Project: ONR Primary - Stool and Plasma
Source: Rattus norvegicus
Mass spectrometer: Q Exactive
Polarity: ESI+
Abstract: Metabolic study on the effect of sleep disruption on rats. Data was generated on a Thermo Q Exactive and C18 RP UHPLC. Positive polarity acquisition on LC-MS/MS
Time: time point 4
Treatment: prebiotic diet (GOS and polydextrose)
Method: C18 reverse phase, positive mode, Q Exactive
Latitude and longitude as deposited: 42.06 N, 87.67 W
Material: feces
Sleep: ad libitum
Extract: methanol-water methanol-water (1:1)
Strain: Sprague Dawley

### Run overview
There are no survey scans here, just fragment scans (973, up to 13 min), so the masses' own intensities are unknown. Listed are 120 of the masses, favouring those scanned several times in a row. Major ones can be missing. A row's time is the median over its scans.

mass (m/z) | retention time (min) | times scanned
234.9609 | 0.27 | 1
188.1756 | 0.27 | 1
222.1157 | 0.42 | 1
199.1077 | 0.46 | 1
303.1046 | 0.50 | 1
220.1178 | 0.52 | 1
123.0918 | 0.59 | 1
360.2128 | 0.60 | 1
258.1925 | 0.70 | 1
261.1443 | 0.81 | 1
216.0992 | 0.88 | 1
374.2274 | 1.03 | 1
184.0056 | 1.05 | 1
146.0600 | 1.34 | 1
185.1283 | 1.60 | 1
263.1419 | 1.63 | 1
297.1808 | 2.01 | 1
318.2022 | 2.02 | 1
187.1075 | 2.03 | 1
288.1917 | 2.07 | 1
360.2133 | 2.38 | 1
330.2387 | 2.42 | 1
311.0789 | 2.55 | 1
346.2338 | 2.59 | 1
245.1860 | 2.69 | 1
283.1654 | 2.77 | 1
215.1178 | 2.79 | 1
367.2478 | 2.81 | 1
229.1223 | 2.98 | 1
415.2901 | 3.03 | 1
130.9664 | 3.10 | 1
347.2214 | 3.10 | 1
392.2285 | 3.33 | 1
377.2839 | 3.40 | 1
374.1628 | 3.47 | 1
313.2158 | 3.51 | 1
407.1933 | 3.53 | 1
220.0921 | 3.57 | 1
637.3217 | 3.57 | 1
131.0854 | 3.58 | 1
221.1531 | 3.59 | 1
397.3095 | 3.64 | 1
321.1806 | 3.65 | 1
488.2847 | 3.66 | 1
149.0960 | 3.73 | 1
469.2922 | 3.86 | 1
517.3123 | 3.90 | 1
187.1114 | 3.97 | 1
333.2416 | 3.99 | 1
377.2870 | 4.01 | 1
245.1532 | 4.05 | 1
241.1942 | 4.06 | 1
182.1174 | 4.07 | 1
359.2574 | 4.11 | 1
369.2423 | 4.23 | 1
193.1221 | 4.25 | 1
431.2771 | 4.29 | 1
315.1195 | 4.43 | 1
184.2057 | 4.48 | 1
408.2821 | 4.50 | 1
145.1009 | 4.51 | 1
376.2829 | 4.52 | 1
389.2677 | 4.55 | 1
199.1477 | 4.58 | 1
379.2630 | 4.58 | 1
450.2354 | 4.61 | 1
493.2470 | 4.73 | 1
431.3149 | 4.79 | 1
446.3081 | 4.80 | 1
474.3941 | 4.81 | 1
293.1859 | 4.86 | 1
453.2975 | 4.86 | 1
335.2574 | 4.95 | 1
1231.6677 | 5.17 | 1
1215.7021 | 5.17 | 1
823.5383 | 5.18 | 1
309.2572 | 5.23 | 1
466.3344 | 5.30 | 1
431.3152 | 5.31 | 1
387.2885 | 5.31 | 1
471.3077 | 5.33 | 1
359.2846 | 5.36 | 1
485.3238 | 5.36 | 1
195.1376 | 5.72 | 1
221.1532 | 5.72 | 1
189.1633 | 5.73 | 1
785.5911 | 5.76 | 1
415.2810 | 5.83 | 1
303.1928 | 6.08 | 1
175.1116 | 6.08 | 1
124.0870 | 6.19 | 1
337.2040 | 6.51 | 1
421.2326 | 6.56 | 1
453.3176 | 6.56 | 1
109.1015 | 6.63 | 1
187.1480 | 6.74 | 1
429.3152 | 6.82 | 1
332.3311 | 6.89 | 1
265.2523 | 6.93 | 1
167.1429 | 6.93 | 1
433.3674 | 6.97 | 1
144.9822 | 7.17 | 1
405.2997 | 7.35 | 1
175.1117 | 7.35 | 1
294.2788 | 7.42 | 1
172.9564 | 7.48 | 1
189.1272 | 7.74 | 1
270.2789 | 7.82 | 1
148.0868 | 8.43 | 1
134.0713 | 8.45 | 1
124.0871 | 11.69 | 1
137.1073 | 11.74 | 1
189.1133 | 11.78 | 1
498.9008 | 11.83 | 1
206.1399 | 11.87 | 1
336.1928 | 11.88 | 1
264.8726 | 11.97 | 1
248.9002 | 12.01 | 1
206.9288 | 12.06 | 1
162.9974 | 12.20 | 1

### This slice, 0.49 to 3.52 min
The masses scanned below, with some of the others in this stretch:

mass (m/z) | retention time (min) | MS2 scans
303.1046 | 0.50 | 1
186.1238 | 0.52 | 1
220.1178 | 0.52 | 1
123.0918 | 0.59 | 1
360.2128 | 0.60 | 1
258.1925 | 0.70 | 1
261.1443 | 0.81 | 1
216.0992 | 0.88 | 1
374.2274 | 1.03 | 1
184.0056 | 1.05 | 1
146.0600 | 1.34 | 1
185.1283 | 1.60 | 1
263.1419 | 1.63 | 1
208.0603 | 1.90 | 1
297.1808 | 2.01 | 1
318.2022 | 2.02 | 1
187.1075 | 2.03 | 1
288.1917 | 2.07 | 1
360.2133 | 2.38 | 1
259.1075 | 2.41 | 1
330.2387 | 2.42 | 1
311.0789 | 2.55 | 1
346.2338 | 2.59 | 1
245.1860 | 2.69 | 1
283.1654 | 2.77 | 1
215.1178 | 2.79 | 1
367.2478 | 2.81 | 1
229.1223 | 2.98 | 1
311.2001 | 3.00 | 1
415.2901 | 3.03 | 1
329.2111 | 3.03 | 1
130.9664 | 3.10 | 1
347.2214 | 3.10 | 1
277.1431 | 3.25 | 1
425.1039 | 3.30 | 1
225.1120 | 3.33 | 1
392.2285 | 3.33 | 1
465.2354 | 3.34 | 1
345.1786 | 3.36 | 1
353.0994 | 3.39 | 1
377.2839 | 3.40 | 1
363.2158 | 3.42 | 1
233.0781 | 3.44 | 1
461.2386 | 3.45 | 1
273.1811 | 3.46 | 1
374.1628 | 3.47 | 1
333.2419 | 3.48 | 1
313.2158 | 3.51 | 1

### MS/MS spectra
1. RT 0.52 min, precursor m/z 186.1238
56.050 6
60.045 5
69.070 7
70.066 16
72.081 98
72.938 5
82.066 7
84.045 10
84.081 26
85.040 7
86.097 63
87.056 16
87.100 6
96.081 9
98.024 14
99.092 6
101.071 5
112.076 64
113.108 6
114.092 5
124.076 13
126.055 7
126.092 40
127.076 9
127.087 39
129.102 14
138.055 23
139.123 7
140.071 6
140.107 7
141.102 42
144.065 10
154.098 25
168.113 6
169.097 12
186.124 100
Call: Best ion formula, uncertain: C8H16N3O2+. Confidence 0.81.
Peak formulas, by exact mass: 56.050 C3H6N+; 60.045 C2H6NO+; 69.070 C5H9+; 70.066 C4H8N+; 72.081 C4H10N+; 82.066 C5H8N+; 84.045 C4H6NO+; 84.081 C5H10N+; 85.040 C3H5N2O+; 86.097 C5H12N+; 87.056 C3H7N2O+; 96.081 C6H10N+; 98.024 C4H4NO2+; 99.092 C5H11N2+; 101.071 C4H9N2O+; 112.076 C6H10NO+; 113.108 C6H13N2+; 114.092 C6H12NO+; 124.076 C7H10NO+; 126.055 C6H8NO2+; 126.092 C7H12NO+; 127.076 C7H11O2+; 127.087 C6H11N2O+; 129.102 C6H13N2O+; 140.071 C7H10NO2+; 141.102 C7H13N2O+; 154.098 C7H12N3O+; 168.113 C8H14N3O+; 169.097 C8H13N2O2+; 186.124 C8H16N3O2+ precursor

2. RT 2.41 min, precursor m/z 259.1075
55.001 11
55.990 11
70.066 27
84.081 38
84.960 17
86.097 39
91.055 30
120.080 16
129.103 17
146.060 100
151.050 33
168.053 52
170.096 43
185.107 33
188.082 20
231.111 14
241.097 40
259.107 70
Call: C14H15N2O3+; most likely C14H14N2O3 as [M+H]+. No structure assigned. Confidence 0.78.
Peak formulas, by exact mass: 70.066 C4H8N+; 84.081 C5H10N+; 91.055 C7H7+; 120.080 C8H10N+; 146.060 C9H8NO+; 151.050 C7H7N2O2+; 168.053 C7H8N2O3+•; 170.096 C12H12N+; 185.107 C12H13N2+; 241.097 C14H13N2O2+; 259.107 C14H15N2O3+ precursor

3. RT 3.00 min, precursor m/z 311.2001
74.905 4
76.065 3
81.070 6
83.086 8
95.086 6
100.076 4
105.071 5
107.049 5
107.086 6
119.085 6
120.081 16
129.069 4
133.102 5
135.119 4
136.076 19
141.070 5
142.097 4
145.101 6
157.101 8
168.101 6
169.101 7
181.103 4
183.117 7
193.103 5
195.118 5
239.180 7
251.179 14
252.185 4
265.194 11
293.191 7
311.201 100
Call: Precursor loses H2O to 293.191, CH2O2 to 265.194, C2H4O2 to 251.179. Small ions: 169.101 C13H13+, 157.101 C12H13+, 145.101 C11H13+, 141.070 C11H9+, 133.102 C10H13+, 129.069 C10H9+, 120.081 C8H10N+, 119.085 C9H11+, 107.086 C8H11+, 107.049 C7H7O+, 105.071 C8H9+, 100.076 C5H10NO+, 95.086 C7H11+, 83.086 C6H11+, 81.070 C6H9+. Often a marker: 120.081 (phenylalanine immonium); isomers are possible. No confident formula. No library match.

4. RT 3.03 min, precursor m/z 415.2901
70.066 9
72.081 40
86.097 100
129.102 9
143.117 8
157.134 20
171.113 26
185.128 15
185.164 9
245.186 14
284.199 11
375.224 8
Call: Tentatively CC(C)CC(NC(=O)C(CC(C)C)NC(=O)C(NC(=O)C(C)N)C(C)C)C(=O)O or a related isomer (C20H38N4O5, [M+H]+). Confidence 0.51. Class: Polypeptides.
Peak formulas, by exact mass: 70.066 C4H8N+; 72.081 C4H10N+; 86.097 C5H12N+; 129.102 C6H13N2O+; 143.117 C7H15N2O+; 157.134 C8H17N2O+; 171.113 C8H15N2O2+; 185.128 C9H17N2O2+; 185.164 C10H21N2O+; 245.186 C12H25N2O3+

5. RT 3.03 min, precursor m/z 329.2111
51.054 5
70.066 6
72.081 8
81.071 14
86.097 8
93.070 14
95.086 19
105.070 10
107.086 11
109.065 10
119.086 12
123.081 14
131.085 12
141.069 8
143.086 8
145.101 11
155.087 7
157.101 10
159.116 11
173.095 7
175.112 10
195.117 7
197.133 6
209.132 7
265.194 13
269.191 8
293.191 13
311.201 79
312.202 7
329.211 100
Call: Precursor loses H2O to 311.201, 2 H2O to 293.191, C2H4O2 to 269.191, CH2O2 + H2O to 265.194. Small ions: 159.116 C12H15+, 157.101 C12H13+, 145.101 C11H13+, 143.086 C11H11+, 131.085 C10H11+, 123.081 C8H11O+, 119.086 C9H11+, 109.065 C7H9O+, 107.086 C8H11+, 105.070 C8H9+, 95.086 C7H11+, 93.070 C7H9+, 86.097 C5H12N+, 81.071 C6H9+, 72.081 C4H10N+, 70.066 C4H8N+. No confident formula. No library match.

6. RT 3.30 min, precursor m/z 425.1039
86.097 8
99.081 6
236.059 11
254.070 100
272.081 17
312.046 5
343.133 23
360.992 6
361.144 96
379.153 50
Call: Small ions: 99.081 C6H11O+, 86.097 C5H12N+. No confident formula. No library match.

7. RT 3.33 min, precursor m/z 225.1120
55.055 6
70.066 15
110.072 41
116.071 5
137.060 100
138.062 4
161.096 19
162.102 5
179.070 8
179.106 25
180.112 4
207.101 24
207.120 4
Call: Precursor loses H2O to 207.101, CH2O2 to 179.106, CH2O2 + H2O to 161.096. Small ions: 116.071 C5H10NO2+, 110.072 C5H8N3+, 70.066 C4H8N+, 55.055 C4H7+. Often a marker: 110.072 (histidine immonium); isomers are possible. No confident formula. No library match.

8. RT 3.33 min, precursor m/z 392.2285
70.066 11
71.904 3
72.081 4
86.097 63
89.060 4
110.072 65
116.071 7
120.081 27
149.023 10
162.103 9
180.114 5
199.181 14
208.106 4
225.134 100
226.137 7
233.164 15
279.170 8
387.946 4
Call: Small ions: 162.103 C9H12N3+, 120.081 C8H10N+, 116.071 C5H10NO2+, 110.072 C5H8N3+, 86.097 C5H12N+, 70.066 C4H8N+. Often a marker: 120.081 (phenylalanine immonium), 110.072 (histidine immonium), 86.097 (leucine or isoleucine immonium); isomers are possible. Formula candidates: C19H30N5O4+ 0.44. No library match.

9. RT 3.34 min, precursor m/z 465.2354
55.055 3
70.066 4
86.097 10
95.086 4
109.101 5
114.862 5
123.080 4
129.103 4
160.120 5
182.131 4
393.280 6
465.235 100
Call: C25H34N2NaO5+; most likely C25H34N2O5 as [M+Na]+. No structure assigned. This ion alone may not settle the call. Confidence 0.75.
Peak formulas, by exact mass: 55.055 C4H7+; 70.066 C4H8N+; 86.097 C5H12N+; 95.086 C7H11+; 109.101 C8H13+; 123.080 C8H11O+; 129.103 C6H13N2O+; 465.235 C25H34N2NaO5+ precursor

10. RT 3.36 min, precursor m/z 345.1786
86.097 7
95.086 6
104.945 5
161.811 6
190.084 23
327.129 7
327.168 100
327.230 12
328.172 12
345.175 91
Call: Precursor loses H2O to 327.168. Small ions: 95.086 C7H11+, 86.097 C5H12N+. Formula candidates: C17H26N2NaO4+ 0.17. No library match.

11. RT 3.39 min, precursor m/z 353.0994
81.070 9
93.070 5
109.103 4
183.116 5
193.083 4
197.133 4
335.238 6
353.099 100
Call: Best ion formula, uncertain: C18H18NaO6+. Confidence 0.71.
Peak formulas, by exact mass: 81.070 C6H9+; 93.070 C7H9+; 183.116 C14H15+; 197.133 C15H17+; 353.099 C18H18NaO6+ precursor
Chance of each structure for C18H18O6 [M+Na]+: Veratril, COc1ccc(C(=O)C(=O)c2ccc(OC)c(OC)c2)cc1OC 9%; 3',6'-dihydroxy-2',4,4'-trimethoxy-chalcone, COc1ccc(C=CC(=O)c2c(O)cc(OC)c(O)c2OC)cc1 4%; none of these 87%

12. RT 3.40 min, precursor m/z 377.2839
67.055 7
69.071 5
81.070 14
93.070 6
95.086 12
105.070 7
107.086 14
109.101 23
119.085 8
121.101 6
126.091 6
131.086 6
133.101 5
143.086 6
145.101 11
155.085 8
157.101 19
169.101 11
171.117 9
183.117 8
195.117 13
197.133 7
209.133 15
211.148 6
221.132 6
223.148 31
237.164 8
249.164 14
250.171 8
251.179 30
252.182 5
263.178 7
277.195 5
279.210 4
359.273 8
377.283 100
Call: C27H37O+; most likely C27H40O3 as [M+H-2H2O]+. No structure assigned. Confidence 0.72. Class: Steroids and steroid derivatives.
Peak formulas, by exact mass: 67.055 C5H7+; 69.071 C5H9+; 81.070 C6H9+; 93.070 C7H9+; 95.086 C7H11+; 105.070 C8H9+; 107.086 C8H11+; 109.101 C8H13+; 119.085 C9H11+; 121.101 C9H13+; 131.086 C10H11+; 133.101 C10H13+; 143.086 C11H11+; 145.101 C11H13+; 155.085 C12H11+; 157.101 C12H13+; 169.101 C13H13+; 171.117 C13H15+; 183.117 C14H15+; 195.117 C15H15+; 197.133 C15H17+; 209.133 C16H17+; 211.148 C16H19+; 221.132 C17H17+; 223.148 C17H19+; 237.164 C18H21+; 249.164 C19H21+; 251.179 C19H23+; 277.195 C21H25+; 279.210 C21H27+; 359.273 C27H35+; 377.283 C27H37O+ precursor
Chance of each structure for C27H40O3 [M+H-2H2O]+: Calcipotriol, C=C1C(=CC=C2CCCC3(C)C2CCC3C(C)C=CC(O)C2CC2)CC(O)CC1O 37%; CC(C=CC(O)C1CC1)C1CCC2C3=CC=C4CC(O)CC(O)C4(C)C3CCC21C 16%; none of these 47%

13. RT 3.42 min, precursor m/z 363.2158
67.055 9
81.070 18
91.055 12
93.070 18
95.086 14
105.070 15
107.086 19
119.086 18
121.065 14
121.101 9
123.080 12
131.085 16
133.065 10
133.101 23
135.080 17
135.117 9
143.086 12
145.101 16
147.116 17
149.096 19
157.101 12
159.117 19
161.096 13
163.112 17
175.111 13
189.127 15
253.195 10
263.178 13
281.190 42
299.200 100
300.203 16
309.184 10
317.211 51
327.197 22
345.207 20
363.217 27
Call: C21H31O5+; most likely C21H30O5 as [M+H]+. No structure assigned. Confidence 0.76.
Peak formulas, by exact mass: 67.055 C5H7+; 81.070 C6H9+; 91.055 C7H7+; 93.070 C7H9+; 95.086 C7H11+; 105.070 C8H9+; 107.086 C8H11+; 119.086 C9H11+; 121.065 C8H9O+; 121.101 C9H13+; 123.080 C8H11O+; 131.085 C10H11+; 133.065 C9H9O+; 133.101 C10H13+; 135.080 C9H11O+; 135.117 C10H15+; 143.086 C11H11+; 145.101 C11H13+; 147.116 C11H15+; 149.096 C10H13O+; 157.101 C12H13+; 159.117 C12H15+; 161.096 C11H13O+; 163.112 C11H15O+; 175.111 C12H15O+; 189.127 C13H17O+; 253.195 C19H25+; 281.190 C20H25O+; 299.200 C20H27O2+; 309.184 C21H25O2+; 317.211 C20H29O3+; 327.197 C21H27O3+; 345.207 C21H29O4+; 363.217 C21H31O5+ precursor

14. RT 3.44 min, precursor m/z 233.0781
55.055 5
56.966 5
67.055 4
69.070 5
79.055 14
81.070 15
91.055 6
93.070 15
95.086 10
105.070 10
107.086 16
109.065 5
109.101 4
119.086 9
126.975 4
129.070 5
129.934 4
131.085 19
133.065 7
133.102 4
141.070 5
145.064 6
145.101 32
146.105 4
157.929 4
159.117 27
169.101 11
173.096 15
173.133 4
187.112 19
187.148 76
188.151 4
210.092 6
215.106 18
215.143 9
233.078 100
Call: C11H14NaO4+; most likely C11H14O4 as [M+Na]+. No structure assigned.

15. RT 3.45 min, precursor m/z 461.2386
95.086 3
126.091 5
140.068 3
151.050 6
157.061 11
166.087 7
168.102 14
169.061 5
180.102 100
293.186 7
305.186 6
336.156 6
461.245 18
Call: Best ion formula, uncertain: C23H33N4O6+. This ion alone may not settle the call. Confidence 0.53.
Peak formulas, by exact mass: 126.091 C7H12NO+; 151.050 C7H7N2O2+; 157.061 C6H9N2O3+; 166.087 C9H12NO2+; 168.102 C9H14NO2+; 169.061 C7H9N2O3+; 180.102 C10H14NO2+; 293.186 C16H25N2O3+; 305.186 C17H25N2O3+; 336.156 C16H22N3O5+; 461.245 C23H33N4O6+ precursor

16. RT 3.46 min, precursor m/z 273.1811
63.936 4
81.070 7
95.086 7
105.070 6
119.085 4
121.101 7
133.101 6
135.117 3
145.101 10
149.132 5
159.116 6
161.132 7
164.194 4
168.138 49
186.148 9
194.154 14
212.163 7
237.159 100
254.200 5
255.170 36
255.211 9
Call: C13H25N2O4+; most likely C13H24N2O4 as [M+H]+. No structure assigned. Confidence 0.85.
Peak formulas, by exact mass: 81.070 C6H9+; 95.086 C7H11+; 105.070 C8H9+; 119.085 C9H11+; 121.101 C9H13+; 133.101 C10H13+; 145.101 C11H13+; 149.132 C11H17+; 159.116 C12H15+; 161.132 C12H17+; 168.138 C10H18NO+; 194.154 C12H20NO+; 237.159 C13H21N2O2+; 255.170 C13H23N2O3+

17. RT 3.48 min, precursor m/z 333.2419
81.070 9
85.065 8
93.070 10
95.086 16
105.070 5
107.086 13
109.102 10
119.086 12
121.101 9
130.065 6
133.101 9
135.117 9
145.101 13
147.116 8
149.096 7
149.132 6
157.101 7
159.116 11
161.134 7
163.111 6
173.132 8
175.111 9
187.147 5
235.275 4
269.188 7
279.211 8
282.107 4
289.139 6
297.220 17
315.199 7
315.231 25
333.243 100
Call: C21H33O3+; most likely C21H32O3 as [M+H]+. No structure assigned. Confidence 0.72.
Peak formulas, by exact mass: 81.070 C6H9+; 85.065 C5H9O+; 93.070 C7H9+; 95.086 C7H11+; 105.070 C8H9+; 107.086 C8H11+; 109.102 C8H13+; 119.086 C9H11+; 121.101 C9H13+; 133.101 C10H13+; 135.117 C10H15+; 145.101 C11H13+; 147.116 C11H15+; 149.096 C10H13O+; 149.132 C11H17+; 157.101 C12H13+; 163.111 C11H15O+; 173.132 C13H17+; 175.111 C12H15O+; 279.211 C21H27+; 315.231 C21H31O2+; 333.243 C21H33O3+ precursor
Chance of each structure for C21H32O3 [M+H]+: Alfaxalone, CC(=O)C1CCC2C3CCC4CC(O)CCC4(C)C3C(=O)CC12C 26%; CC12CCC(O)CC1CCC1C2=CCC2(C)C(C(=O)CO)CCC12 15%; CC(=O)C12OC1CC1C3CCC4CC(O)CCC4(C)C3CCC12C 4%; CC12CC3OC3CC1CCC1C2CCC2(C)C(C(=O)CO)CCC12 3%; none of these 52%

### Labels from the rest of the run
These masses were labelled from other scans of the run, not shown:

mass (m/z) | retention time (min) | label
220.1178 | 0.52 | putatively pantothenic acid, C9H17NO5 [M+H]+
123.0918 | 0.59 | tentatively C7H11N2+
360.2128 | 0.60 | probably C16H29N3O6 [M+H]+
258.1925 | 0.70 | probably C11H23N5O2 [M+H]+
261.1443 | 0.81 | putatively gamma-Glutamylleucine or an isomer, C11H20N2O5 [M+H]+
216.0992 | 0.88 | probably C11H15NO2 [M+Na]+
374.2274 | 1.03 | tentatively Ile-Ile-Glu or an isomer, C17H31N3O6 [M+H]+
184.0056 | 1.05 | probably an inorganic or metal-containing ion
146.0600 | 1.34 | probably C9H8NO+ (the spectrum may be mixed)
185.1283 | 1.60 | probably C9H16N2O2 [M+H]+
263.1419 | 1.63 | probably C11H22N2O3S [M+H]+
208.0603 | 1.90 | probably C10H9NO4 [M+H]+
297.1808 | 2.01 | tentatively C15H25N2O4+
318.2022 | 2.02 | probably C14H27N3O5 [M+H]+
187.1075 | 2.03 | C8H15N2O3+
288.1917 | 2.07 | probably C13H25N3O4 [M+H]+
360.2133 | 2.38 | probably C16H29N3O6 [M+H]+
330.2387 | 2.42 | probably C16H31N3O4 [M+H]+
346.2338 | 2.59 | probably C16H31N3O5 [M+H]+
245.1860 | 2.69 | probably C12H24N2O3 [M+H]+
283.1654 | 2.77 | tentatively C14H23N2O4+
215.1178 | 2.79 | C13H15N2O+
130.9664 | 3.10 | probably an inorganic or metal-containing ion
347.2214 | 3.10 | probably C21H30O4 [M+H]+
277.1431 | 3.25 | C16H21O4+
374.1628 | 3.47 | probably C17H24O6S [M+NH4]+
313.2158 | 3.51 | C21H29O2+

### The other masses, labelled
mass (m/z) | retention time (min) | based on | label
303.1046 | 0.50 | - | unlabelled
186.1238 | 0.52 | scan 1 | tentatively C8H16N3O2+
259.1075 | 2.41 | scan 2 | probably C14H14N2O3 [M+H]+
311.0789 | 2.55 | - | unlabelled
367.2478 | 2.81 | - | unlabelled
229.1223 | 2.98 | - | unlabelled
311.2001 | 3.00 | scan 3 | unlabelled
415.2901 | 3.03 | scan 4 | tentatively CC(C)CC(NC(=O)C(CC(C)C)NC(=O)C(NC(=O)C(C)N)C(C)C)C(=O)O or an isomer, C20H38N4O5 [M+H]+
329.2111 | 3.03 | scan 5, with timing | probably [M+H-H2O]+ of the molecule that gives 347.2214 (C21H30O4)
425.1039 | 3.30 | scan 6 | unlabelled
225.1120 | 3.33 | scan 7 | unlabelled
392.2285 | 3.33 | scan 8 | unlabelled
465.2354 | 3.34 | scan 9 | probably C25H34N2O5 [M+Na]+
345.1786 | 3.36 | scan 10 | unlabelled
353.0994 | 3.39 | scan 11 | tentatively C18H18NaO6+
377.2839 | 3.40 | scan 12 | probably C27H40O3 [M+H-2H2O]+
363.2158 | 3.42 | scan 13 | probably C21H30O5 [M+H]+
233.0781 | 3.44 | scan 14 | probably C11H14O4 [M+Na]+
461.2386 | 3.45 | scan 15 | tentatively C23H33N4O6+
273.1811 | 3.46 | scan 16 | probably C13H24N2O4 [M+H]+
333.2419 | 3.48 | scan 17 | probably C21H32O3 [M+H]+

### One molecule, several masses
- At 3.10 min, 2 masses probably come from one molecule, C21H30O4: 347.2214 [M+H]+ and 329.2111 [M+H-H2O]+.